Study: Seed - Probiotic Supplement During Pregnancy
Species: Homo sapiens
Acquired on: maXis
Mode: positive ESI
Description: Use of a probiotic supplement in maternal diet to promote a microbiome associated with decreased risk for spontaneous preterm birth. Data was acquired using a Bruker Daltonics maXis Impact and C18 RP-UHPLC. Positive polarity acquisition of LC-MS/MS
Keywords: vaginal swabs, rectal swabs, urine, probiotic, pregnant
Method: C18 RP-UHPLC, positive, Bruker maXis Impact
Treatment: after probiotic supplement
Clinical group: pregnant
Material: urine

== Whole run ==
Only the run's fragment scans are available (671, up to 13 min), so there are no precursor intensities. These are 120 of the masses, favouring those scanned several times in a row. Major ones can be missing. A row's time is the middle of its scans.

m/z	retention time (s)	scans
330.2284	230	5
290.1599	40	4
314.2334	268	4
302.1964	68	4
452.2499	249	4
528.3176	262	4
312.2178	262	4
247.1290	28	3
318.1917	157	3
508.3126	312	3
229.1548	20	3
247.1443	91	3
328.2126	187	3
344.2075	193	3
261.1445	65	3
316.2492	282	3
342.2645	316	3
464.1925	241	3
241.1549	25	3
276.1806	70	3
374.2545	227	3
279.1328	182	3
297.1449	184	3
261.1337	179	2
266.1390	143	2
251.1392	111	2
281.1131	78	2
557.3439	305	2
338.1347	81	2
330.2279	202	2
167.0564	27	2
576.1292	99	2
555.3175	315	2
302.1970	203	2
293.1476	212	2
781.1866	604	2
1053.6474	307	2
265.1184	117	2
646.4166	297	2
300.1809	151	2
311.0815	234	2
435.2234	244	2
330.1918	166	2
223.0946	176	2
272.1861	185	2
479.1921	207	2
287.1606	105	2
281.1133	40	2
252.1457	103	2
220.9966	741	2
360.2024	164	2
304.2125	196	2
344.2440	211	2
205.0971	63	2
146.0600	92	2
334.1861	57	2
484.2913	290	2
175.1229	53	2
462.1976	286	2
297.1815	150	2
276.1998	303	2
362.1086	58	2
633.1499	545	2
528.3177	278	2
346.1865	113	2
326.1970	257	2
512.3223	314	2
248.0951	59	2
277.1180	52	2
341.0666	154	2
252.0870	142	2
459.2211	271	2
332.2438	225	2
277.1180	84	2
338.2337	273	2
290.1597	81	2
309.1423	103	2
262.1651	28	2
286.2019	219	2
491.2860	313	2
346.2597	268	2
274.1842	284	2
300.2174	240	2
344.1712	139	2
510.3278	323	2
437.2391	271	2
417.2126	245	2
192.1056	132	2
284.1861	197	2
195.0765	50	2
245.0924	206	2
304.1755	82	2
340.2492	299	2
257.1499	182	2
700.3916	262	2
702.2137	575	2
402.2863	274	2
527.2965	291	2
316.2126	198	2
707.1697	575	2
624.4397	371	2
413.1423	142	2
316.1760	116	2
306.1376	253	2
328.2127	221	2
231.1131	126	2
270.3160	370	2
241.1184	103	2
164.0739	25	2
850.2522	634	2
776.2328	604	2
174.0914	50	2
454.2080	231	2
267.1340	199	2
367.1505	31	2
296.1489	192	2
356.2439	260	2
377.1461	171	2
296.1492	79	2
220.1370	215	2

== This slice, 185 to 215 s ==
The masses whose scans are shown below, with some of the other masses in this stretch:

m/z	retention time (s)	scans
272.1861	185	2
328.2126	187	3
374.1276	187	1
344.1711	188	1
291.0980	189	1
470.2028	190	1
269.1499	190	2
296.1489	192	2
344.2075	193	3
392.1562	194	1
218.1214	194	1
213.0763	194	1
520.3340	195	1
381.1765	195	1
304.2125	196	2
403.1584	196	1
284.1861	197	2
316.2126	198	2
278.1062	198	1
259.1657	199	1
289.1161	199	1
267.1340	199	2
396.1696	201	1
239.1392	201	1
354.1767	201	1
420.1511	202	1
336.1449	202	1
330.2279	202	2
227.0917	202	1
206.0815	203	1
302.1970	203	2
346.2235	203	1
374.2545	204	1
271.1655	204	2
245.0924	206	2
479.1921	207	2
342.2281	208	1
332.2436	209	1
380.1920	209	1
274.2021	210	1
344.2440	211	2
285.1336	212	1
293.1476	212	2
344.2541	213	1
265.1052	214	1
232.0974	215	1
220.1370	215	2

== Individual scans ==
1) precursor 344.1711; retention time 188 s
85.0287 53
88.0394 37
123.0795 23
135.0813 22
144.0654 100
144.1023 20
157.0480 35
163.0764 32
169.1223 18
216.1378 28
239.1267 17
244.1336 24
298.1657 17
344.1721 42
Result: Ion formula probably C16H26NO7+.
Peak formulas, by exact mass: 344.1721 = precursor; 298.1657 = C15H24NO5+ loss of CH2O2; 244.1336 = C15H18NO2+; 216.1378 = C14H18NO+; 169.1223 = C10H17O2+ loss of C6H9NO5; 144.1023 = C7H14NO2+; 144.0654 = C6H10NO3+; 135.0813 = C9H11O+; 88.0394 = C3H6NO2+; 85.0287 = C4H5O2+

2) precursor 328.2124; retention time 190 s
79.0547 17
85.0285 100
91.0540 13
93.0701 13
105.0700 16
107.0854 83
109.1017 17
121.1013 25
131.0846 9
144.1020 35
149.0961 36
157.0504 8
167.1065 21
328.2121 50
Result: CAR 10:2;O, C17H29NO5, [M+H]+; acylcarnitine by its class-specific fragments.
Peak formulas, by exact mass: 328.2121 = precursor; 167.1065 = C10H15O2+ loss of C7H15NO3; 157.0504 = C7H9O4+ loss of C10H21NO; 149.0961 = C10H13O+ loss of C7H17NO4; 144.1020 = C7H14NO2+ loss of C10H16O3; 131.0846 = C10H11+; 121.1013 = C9H13+; 109.1017 = C8H13+; 107.0854 = C8H11+; 105.0700 = C8H9+; 93.0701 = C7H9+; 91.0540 = C7H7+; 85.0285 = C4H5O2+; 79.0547 = C6H7+

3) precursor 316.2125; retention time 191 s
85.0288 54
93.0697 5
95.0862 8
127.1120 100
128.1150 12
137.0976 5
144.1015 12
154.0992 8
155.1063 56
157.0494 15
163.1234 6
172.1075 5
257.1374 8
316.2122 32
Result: Level 3: CAR 9:1;O | C16H29NO5 | [M+H]+. Only the carbons, unsaturation and extra oxygens of the chain are known.
Peak formulas, by exact mass: 316.2122 = precursor; 257.1374 = C13H21O5+ loss of C3H9N; 157.0494 = C7H9O4+ loss of C9H21NO; 155.1063 = C9H15O2+ loss of C7H15NO3; 144.1015 = C7H14NO2+ loss of C9H16O3; 127.1120 = C8H15O+ loss of C8H15NO4; 95.0862 = C7H11+; 93.0697 = C7H9+; 85.0288 = C4H5O2+

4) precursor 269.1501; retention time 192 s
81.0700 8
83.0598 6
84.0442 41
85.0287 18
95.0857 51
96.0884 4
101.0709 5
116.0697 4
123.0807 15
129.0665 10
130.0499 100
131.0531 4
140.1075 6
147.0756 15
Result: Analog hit: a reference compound | CCCC=CC(=O)NC(CCC(N)=O)C(=O)O | [M+H]+ | delta +26.0157 | +C2H2. That gives C13H20N2O4 ([M+H]+). Probably C2H2 more (two carbons and a double bond); the site is not known. Treat the relationship as a lead only.
Peak formulas, by exact mass: 147.0756 = C5H11N2O3+ loss of C8H10O; 140.1075 = C8H14NO+ loss of C5H7NO3; 130.0499 = C5H8NO3+ loss of C8H13NO; 129.0665 = C5H9N2O2+ loss of C8H12O2; 123.0807 = C8H11O+ loss of C5H10N2O3; 101.0709 = C4H9N2O+ loss of C9H12O3; 95.0857 = C7H11+ loss of C6H10N2O4; 85.0287 = C4H5O2+ loss of C9H16N2O2; 84.0442 = C4H6NO+ loss of C9H15NO3; 83.0598 = C4H7N2+ loss of C9H14O4

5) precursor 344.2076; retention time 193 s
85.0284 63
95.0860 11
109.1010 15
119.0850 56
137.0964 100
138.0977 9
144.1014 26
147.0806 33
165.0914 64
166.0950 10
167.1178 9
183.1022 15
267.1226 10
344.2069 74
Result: [M+H]+ of CAR 10:2;O2, C17H29NO6 (rule-based lipid annotation).
Peak formulas, by exact mass: 344.2069 = precursor; 267.1226 = C14H19O5+; 183.1022 = C10H15O3+ loss of C7H15NO3; 165.0914 = C10H13O2+ loss of C7H17NO4; 147.0806 = C10H11O+; 144.1014 = C7H14NO2+; 137.0964 = C9H13O+; 119.0850 = C9H11+; 109.1010 = C8H13+; 95.0860 = C7H11+; 85.0284 = C4H5O2+

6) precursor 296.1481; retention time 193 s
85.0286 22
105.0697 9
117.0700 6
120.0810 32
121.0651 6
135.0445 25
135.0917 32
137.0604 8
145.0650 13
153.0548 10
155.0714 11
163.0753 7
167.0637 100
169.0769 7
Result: Composition C15H22NO5+; not identified further. This scan alone may not settle the call. Much of the strong signal is not assigned to this ion.

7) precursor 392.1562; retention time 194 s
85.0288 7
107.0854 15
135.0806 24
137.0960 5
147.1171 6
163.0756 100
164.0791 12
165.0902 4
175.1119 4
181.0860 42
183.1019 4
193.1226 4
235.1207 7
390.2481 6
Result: C16H26NO10+; most likely C16H22O10 as [M+NH4]+. No structure assigned.
Structure candidates for C16H22O10 [M+NH4]+, most likely first: 0.13 CC(=CC1C(C(=O)OC2OC(C(=O)O)C(O)C(O)C2O)C1(C)C)C(=O)O; 0.87 something else
Peak formulas, by exact mass: 183.1019 = C10H15O3+; 181.0860 = C10H13O3+; 175.1119 = C12H15O+; 163.0756 = C10H11O2+; 147.1171 = C11H15+; 137.0960 = C9H13O+; 135.0806 = C9H11O+; 107.0854 = C8H11+; 85.0288 = C4H5O2+

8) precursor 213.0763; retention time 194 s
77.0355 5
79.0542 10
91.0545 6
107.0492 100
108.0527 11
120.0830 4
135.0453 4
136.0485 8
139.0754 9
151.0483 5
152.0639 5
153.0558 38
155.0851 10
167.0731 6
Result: C10H13O5+; most likely C10H12O5 as [M+H]+. No structure assigned.
Peak formulas, by exact mass: 139.0754 = C8H11O2+ loss of C2H2O3; 107.0492 = C7H7O+ loss of C3H6O4; 91.0545 = C7H7+ loss of C3H6O5; 79.0542 = C6H7+ loss of C4H6O5

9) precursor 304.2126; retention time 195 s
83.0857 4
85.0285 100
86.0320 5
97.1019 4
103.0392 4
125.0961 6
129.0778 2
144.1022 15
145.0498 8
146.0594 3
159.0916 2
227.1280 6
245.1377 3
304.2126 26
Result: Level 3: CAR 8:0;O | C15H29NO5 | [M+H]+.
Peak formulas, by exact mass: 304.2126 = precursor; 227.1280 = C12H19O4+; 145.0498 = C6H9O4+ loss of C9H21NO; 144.1022 = C7H14NO2+ loss of C8H16O3; 125.0961 = C8H13O+ loss of C7H17NO4; 103.0392 = C4H7O3+; 85.0285 = C4H5O2+; 83.0857 = C6H11+

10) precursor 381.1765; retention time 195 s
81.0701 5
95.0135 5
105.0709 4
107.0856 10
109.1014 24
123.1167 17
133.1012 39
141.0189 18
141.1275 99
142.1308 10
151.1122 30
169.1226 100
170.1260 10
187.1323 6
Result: C16H29O10+; most likely C16H28O10 as [M+H]+. No structure assigned.
Peak formulas, by exact mass: 187.1323 = C10H19O3+ loss of C6H10O7; 169.1226 = C10H17O2+; 151.1122 = C10H15O+; 141.1275 = C9H17O+; 141.0189 = C6H5O4+; 133.1012 = C10H13+; 123.1167 = C9H15+; 109.1014 = C8H13+; 107.0856 = C8H11+; 105.0709 = C8H9+; 95.0135 = C5H3O2+; 81.0701 = C6H9+

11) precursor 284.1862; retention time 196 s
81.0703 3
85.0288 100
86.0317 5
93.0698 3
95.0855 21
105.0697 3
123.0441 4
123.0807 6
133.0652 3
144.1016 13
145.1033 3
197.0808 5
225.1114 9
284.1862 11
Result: Fragments are those of a acylcarnitine. Mass fits CAR 8:2, C15H25NO4, as [M+H]+.
Peak formulas, by exact mass: 284.1862 = precursor; 225.1114 = C12H17O4+ loss of C3H9N; 197.0808 = C10H13O4+ loss of C5H13N; 144.1016 = C7H14NO2+ loss of C8H12O2; 123.0807 = C8H11O+ loss of C7H15NO3; 123.0441 = C7H7O2+ loss of C8H19NO2; 95.0855 = C7H11+ loss of C8H15NO4; 85.0288 = C4H5O2+ loss of C11H21NO2

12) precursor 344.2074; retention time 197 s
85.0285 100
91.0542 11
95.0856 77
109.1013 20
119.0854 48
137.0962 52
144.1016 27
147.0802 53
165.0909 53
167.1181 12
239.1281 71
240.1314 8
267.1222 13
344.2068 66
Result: CAR 10:2;O2, C17H29NO6, [M+H]+; acylcarnitine by its class-specific fragments.
Peak formulas, by exact mass: 344.2068 = precursor; 267.1222 = C14H19O5+; 239.1281 = C13H19O4+ loss of C4H11NO2; 165.0909 = C10H13O2+ loss of C7H17NO4; 147.0802 = C10H11O+; 144.1016 = C7H14NO2+; 137.0962 = C9H13O+; 119.0854 = C9H11+; 109.1013 = C8H13+; 95.0856 = C7H11+; 91.0542 = C7H7+; 85.0285 = C4H5O2+

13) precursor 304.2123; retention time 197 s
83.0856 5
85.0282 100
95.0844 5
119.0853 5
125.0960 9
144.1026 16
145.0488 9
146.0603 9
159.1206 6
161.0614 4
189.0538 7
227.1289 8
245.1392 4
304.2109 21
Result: acylcarnitine; CAR 8:0;O; C15H29NO5; [M+H]+.
Peak formulas, by exact mass: 304.2109 = precursor; 245.1392 = C12H21O5+ loss of C3H9N; 146.0603 = C9H8NO+; 145.0488 = C6H9O4+ loss of C9H21NO; 144.1026 = C7H14NO2+ loss of C8H16O3; 125.0960 = C8H13O+ loss of C7H17NO4; 119.0853 = C9H11+; 85.0282 = C4H5O2+; 83.0856 = C6H11+

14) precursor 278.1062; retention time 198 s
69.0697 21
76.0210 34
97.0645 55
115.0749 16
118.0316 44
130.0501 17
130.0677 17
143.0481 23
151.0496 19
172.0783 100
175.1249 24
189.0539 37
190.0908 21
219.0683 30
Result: Ion formula probably C11H20NO5S+.
Structure candidates for C11H19NO5S [M+H]+, most likely first: 0.14 CCOC(=O)CC(C)SCC(NC(C)=O)C(=O)O; 0.86 something else
Peak formulas, by exact mass: 219.0683 = C9H15O4S+ loss of C2H5NO; 172.0783 = C8H14NOS+ loss of C3H6O4; 130.0677 = C6H12NS+ loss of C5H8O5; 130.0501 = C5H8NO3+ loss of C6H12O2S; 118.0316 = C4H8NOS+ loss of C7H12O4; 115.0749 = C6H11O2+ loss of C5H9NO3S; 97.0645 = C6H9O+ loss of C5H11NO4S; 76.0210 = C2H6NS+; 69.0697 = C5H9+

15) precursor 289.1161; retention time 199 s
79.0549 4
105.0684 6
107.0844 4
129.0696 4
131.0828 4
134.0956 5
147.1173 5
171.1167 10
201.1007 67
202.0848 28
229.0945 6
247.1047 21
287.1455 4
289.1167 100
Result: C13H18N2NaO4+; most likely C13H18N2O4 as [M+Na]+. No structure assigned. Class: Carboxylic acids and derivatives.
Peak formulas, by exact mass: 289.1167 = precursor; 247.1047 = C11H16N2NaO3+ loss of C2H2O; 229.0945 = C11H14N2NaO2+ loss of C2H4O2; 202.0848 = C10H13NNaO2+ loss of C3H5NO2; 201.1007 = C10H14N2NaO+ loss of C3H4O3; 147.1173 = C11H15+ loss of C2H3N2NaO4; 134.0956 = C9H12N+ loss of C4H6NNaO4; 129.0696 = C10H9+ loss of C3H9N2NaO4; 79.0549 = C6H7+

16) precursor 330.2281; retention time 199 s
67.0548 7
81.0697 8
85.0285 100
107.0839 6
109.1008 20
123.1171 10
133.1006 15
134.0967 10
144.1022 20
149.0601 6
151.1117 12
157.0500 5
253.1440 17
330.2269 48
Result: acylcarnitine; CAR 10:1;O; C17H31NO5; [M+H]+.
Peak formulas, by exact mass: 330.2269 = precursor; 253.1440 = C14H21O4+; 157.0500 = C7H9O4+ loss of C10H23NO; 151.1117 = C10H15O+ loss of C7H17NO4; 149.0601 = C9H9O2+; 144.1022 = C7H14NO2+ loss of C10H18O3; 134.0967 = C9H12N+; 133.1006 = C10H13+; 123.1171 = C9H15+; 109.1008 = C8H13+; 85.0285 = C4H5O2+; 81.0697 = C6H9+; 67.0548 = C5H7+

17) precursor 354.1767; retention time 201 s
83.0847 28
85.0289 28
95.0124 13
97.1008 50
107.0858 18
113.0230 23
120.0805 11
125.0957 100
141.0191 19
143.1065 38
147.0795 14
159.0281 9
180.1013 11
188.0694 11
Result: Ion formula probably C14H28NO9+.
Peak formulas, by exact mass: 180.1013 = C10H14NO2+; 159.0281 = C6H7O5+; 147.0795 = C10H11O+; 143.1065 = C8H15O2+; 141.0191 = C6H5O4+; 125.0957 = C8H13O+; 113.0230 = C5H5O3+; 107.0858 = C8H11+; 97.1008 = C7H13+; 95.0124 = C5H3O2+; 85.0289 = C4H5O2+; 83.0847 = C6H11+

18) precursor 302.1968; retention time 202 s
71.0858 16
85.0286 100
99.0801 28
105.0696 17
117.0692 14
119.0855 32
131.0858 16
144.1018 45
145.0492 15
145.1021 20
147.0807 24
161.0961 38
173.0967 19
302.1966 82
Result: Lipid: CAR 8:1;O (C15H27NO5, [M+H]+). The places of the oxygens and of any double bond are not determined.
Peak formulas, by exact mass: 302.1966 = precursor; 173.0967 = C12H13O+; 161.0961 = C11H13O+; 147.0807 = C10H11O+; 145.1021 = C11H13+; 145.0492 = C6H9O4+ loss of C9H19NO; 144.1018 = C7H14NO2+ loss of C8H14O3; 131.0858 = C10H11+; 119.0855 = C9H11+; 117.0692 = C9H9+; 105.0696 = C8H9+; 99.0801 = C6H11O+; 85.0286 = C4H5O2+; 71.0858 = C5H11+

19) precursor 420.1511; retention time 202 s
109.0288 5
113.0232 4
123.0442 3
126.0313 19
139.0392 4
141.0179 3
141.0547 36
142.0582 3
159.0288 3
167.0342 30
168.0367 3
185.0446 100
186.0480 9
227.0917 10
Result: C17H26NO11+; most likely C17H22O11 as [M+NH4]+. No structure assigned.
Peak formulas, by exact mass: 227.0917 = C11H15O5+ loss of C6H11NO6; 185.0446 = C8H9O5+; 167.0342 = C8H7O4+; 141.0547 = C7H9O3+; 139.0392 = C7H7O3+; 126.0313 = C6H6O3+•; 113.0232 = C5H5O3+; 109.0288 = C6H5O2+

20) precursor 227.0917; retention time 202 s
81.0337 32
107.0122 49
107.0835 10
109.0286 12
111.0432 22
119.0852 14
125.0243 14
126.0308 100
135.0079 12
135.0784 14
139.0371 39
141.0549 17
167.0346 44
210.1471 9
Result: C11H15O5+; most likely C11H14O5 as [M+H]+. No structure assigned.
Peak formulas, by exact mass: 167.0346 = C8H7O4+ loss of C3H8O; 141.0549 = C7H9O3+ loss of C4H6O2; 126.0308 = C6H6O3+•; 125.0243 = C6H5O3+ loss of C5H10O2; 119.0852 = C9H11+ loss of C2H4O5; 111.0432 = C6H7O2+ loss of C5H8O3; 109.0286 = C6H5O2+ loss of C5H10O3; 81.0337 = C5H5O+ loss of C6H10O4

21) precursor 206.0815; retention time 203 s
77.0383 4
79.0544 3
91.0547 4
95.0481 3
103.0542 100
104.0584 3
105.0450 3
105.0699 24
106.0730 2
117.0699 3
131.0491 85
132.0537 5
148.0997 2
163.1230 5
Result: Composition C11H12NO3+; not identified further.
Peak formulas, by exact mass: 131.0491 = C9H7O+ loss of C2H5NO2; 105.0699 = C8H9+ loss of C3H3NO3; 103.0542 = C8H7+ loss of C3H5NO3; 91.0547 = C7H7+ loss of C4H5NO3; 77.0383 = C6H5+ loss of C5H7NO3

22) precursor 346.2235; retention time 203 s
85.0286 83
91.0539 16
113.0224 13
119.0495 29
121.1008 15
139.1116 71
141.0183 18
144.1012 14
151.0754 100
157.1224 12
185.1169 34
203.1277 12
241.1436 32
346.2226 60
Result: [M+H]+ of CAR 10:1;O2, C17H31NO6 (rule-based lipid annotation).
Peak formulas, by exact mass: 346.2226 = precursor; 241.1436 = C13H21O4+ loss of C4H11NO2; 203.1277 = C10H19O4+ loss of C7H13NO2; 185.1169 = C10H17O3+ loss of C7H15NO3; 157.1224 = C9H17O2+ loss of C8H15NO4; 151.0754 = C9H11O2+; 144.1012 = C7H14NO2+; 141.0183 = C6H5O4+; 139.1116 = C9H15O+; 121.1008 = C9H13+; 119.0495 = C8H7O+; 113.0224 = C5H5O3+; 91.0539 = C7H7+; 85.0286 = C4H5O2+

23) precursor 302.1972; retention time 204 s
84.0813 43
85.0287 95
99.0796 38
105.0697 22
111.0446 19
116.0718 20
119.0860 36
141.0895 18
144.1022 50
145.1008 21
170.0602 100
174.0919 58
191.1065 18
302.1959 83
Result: Lipid: CAR 8:1;O (C15H27NO5, [M+H]+).
Peak formulas, by exact mass: 302.1959 = precursor; 191.1065 = C12H15O2+; 145.1008 = C11H13+; 144.1022 = C7H14NO2+ loss of C8H14O3; 119.0860 = C9H11+; 111.0446 = C6H7O2+ loss of C9H21NO3; 105.0697 = C8H9+; 99.0796 = C6H11O+; 85.0287 = C4H5O2+; 84.0813 = C5H10N+

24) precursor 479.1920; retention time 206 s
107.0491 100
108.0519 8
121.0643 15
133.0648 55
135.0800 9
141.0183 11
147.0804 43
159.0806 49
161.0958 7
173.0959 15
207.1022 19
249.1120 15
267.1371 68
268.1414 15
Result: C24H31O10+; most likely C24H30O10 as [M+H]+. No structure assigned. Class: Lignan glycosides.
Structure candidates for C24H30O10 [M+H]+, most likely first: 0.11 Enterodiol glucuronide, O=C(O)C1OC(Oc2cccc(CC(CO)C(CO)Cc3cccc(O)c3)c2)C(O)C(O)C1O; 0.89 something else
Peak formulas, by exact mass: 267.1371 = C18H19O2+; 249.1120 = C14H17O4+; 207.1022 = C12H15O3+; 173.0959 = C12H13O+; 161.0958 = C11H13O+; 159.0806 = C11H11O+; 147.0804 = C10H11O+; 141.0183 = C6H5O4+; 135.0800 = C9H11O+; 133.0648 = C9H9O+; 121.0643 = C8H9O+; 107.0491 = C7H7O+

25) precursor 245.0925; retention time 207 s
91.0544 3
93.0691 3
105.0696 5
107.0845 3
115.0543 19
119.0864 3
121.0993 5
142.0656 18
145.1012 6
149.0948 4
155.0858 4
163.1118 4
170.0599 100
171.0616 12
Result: C13H13N2O3+; most likely C13H12N2O3 as [M+H]+. No structure assigned. Class: Carboxylic acids and derivatives.
Peak formulas, by exact mass: 170.0599 = C11H8NO+ loss of C2H5NO2; 145.1012 = C11H13+ loss of C2N2O3; 142.0656 = C10H8N+ loss of C3H5NO3; 115.0543 = C9H7+ loss of C4H6N2O3; 105.0696 = C8H9+ loss of C5H4N2O3

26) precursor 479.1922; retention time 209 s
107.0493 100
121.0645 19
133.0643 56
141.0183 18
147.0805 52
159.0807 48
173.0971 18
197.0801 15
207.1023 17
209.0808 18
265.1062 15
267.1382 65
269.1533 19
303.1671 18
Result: C24H31O10+; most likely C24H30O10 as [M+H]+. No structure assigned. Class: Lignan glycosides.
Structure candidates for C24H30O10 [M+H]+, most likely first: 0.11 Enterodiol glucuronide, O=C(O)C1OC(Oc2cccc(CC(CO)C(CO)Cc3cccc(O)c3)c2)C(O)C(O)C1O; 0.89 something else
Peak formulas, by exact mass: 269.1533 = C18H21O2+; 267.1382 = C18H19O2+; 265.1062 = C14H17O5+; 209.0808 = C11H13O4+; 207.1023 = C12H15O3+; 197.0801 = C10H13O4+; 173.0971 = C12H13O+; 159.0807 = C11H11O+; 147.0805 = C10H11O+; 141.0183 = C6H5O4+; 133.0643 = C9H9O+; 121.0645 = C8H9O+; 107.0493 = C7H7O+

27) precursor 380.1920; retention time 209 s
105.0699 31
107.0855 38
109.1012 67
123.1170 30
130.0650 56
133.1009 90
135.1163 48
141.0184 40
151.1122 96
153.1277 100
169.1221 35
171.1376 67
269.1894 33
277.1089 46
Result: Composition C16H30NO9+; not identified further.
Peak formulas, by exact mass: 171.1376 = C10H19O2+; 169.1221 = C10H17O2+; 153.1277 = C10H17O+; 151.1122 = C10H15O+; 141.0184 = C6H5O4+; 135.1163 = C10H15+; 133.1009 = C10H13+; 123.1170 = C9H15+; 109.1012 = C8H13+; 107.0855 = C8H11+; 105.0699 = C8H9+

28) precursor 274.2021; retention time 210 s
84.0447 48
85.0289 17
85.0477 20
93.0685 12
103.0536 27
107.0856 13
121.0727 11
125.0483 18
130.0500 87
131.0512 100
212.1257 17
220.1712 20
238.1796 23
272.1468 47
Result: Ion formula probably C14H28NO4+.

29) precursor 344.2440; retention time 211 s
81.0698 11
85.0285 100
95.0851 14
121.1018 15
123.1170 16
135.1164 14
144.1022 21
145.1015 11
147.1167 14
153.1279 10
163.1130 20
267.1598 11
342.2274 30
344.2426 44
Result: Fragments are those of a acylcarnitine. Mass fits CAR 11:1;O, C18H33NO5, as [M+H]+.
Peak formulas, by exact mass: 344.2426 = precursor; 267.1598 = C15H23O4+; 153.1279 = C10H17O+ loss of C8H17NO4; 147.1167 = C11H15+; 145.1015 = C11H13+; 144.1022 = C7H14NO2+; 135.1164 = C10H15+; 123.1170 = C9H15+; 121.1018 = C9H13+; 95.0851 = C7H11+; 85.0285 = C4H5O2+; 81.0698 = C6H9+

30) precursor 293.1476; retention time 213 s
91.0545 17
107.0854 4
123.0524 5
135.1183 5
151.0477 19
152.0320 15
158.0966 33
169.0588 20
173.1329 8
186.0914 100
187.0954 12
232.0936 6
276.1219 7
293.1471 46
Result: C13H22N2NaO4+; most likely C13H22N2O4 as [M+Na]+. No structure assigned.
Peak formulas, by exact mass: 293.1471 = precursor; 276.1219 = C13H19NNaO4+ loss of NH3; 232.0936 = C11H15NNaO3+ loss of C2H7NO; 186.0914 = C12H12NO+; 169.0588 = C5H10N2NaO3+ loss of C8H12O; 158.0966 = C11H12N+; 152.0320 = C5H7NNaO3+ loss of C8H15NO; 151.0477 = C5H8N2NaO2+ loss of C8H14O2; 123.0524 = C4H8N2NaO+ loss of C9H14O3; 107.0854 = C8H11+ loss of C5H11N2NaO4; 91.0545 = C7H7+

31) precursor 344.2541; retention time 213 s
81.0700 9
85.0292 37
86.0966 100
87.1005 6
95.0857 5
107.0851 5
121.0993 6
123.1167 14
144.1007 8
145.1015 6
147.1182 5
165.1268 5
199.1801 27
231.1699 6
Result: C17H34N3O4+; most likely C17H33N3O4 as [M+H]+. No structure assigned.
Peak formulas, by exact mass: 231.1699 = C11H23N2O3+ loss of C6H11NO; 199.1801 = C11H23N2O+ loss of C6H11NO3; 165.1268 = C11H17O+ loss of C6H17N3O3; 145.1015 = C11H13+; 123.1167 = C9H15+; 107.0851 = C8H11+; 95.0857 = C7H11+; 86.0966 = C5H12N+; 85.0292 = C4H5O2+; 81.0700 = C6H9+

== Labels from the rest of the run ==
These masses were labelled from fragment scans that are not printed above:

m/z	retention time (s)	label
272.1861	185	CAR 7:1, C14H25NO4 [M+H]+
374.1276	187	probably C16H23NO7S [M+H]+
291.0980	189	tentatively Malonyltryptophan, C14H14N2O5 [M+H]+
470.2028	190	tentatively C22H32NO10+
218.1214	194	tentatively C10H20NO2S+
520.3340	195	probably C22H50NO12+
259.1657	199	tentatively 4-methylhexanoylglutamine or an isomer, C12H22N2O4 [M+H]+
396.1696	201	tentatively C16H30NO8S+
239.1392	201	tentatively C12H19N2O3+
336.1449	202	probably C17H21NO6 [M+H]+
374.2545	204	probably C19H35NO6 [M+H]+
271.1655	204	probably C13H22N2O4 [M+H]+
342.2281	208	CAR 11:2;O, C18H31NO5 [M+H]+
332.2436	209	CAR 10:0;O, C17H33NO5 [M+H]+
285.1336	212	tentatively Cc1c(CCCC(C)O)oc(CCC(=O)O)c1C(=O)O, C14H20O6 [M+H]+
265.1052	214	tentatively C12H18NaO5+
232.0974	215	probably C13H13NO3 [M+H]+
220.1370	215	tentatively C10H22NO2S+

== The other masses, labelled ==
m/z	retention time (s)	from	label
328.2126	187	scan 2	CAR 10:2;O, C17H29NO5 [M+H]+
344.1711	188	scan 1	tentatively C16H26NO7+
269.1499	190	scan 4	probably C13H20N2O4 [M+H]+
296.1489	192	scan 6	probably C15H22NO5+ (the spectrum may be mixed)
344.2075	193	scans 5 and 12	CAR 10:2;O2, C17H29NO6 [M+H]+
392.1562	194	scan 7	probably C16H22O10 [M+NH4]+
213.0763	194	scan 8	probably C10H12O5 [M+H]+
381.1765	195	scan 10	probably C16H28O10 [M+H]+
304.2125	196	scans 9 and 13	CAR 8:0;O, C15H29NO5 [M+H]+
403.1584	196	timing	probably [M+Na]+ of the molecule that gives 381.1765 (C16H28O10)
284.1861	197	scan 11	CAR 8:2, C15H25NO4 [M+H]+
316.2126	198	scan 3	CAR 9:1;O, C16H29NO5 [M+H]+
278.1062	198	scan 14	tentatively C11H20NO5S+
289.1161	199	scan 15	probably C13H18N2O4 [M+Na]+
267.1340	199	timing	probably [M+H]+ of the molecule that gives 289.1161 (C13H18N2O4)
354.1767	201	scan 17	tentatively C14H28NO9+
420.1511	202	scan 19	probably C17H22O11 [M+NH4]+
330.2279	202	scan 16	CAR 10:1;O, C17H31NO5 [M+H]+
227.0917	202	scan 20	probably C11H14O5 [M+H]+
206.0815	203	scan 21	C11H12NO3+
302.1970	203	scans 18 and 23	CAR 8:1;O, C15H27NO5 [M+H]+
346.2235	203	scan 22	CAR 10:1;O2, C17H31NO6 [M+H]+
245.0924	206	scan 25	probably C13H12N2O3 [M+H]+
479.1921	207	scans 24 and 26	probably C24H30O10 [M+H]+
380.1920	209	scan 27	C16H30NO9+
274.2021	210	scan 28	tentatively C14H28NO4+
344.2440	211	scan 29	CAR 11:1;O, C18H33NO5 [M+H]+
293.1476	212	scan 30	probably C13H22N2O4 [M+Na]+
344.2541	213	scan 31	probably C17H33N3O4 [M+H]+

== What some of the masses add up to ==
- At 195 s, 2 masses probably come from one molecule, C16H28O10: 381.1765 [M+H]+ and 403.1584 [M+Na]+.
- At 199 s, 2 masses probably come from one molecule, C13H18N2O4: 289.1161 [M+Na]+ and 267.1340 [M+H]+.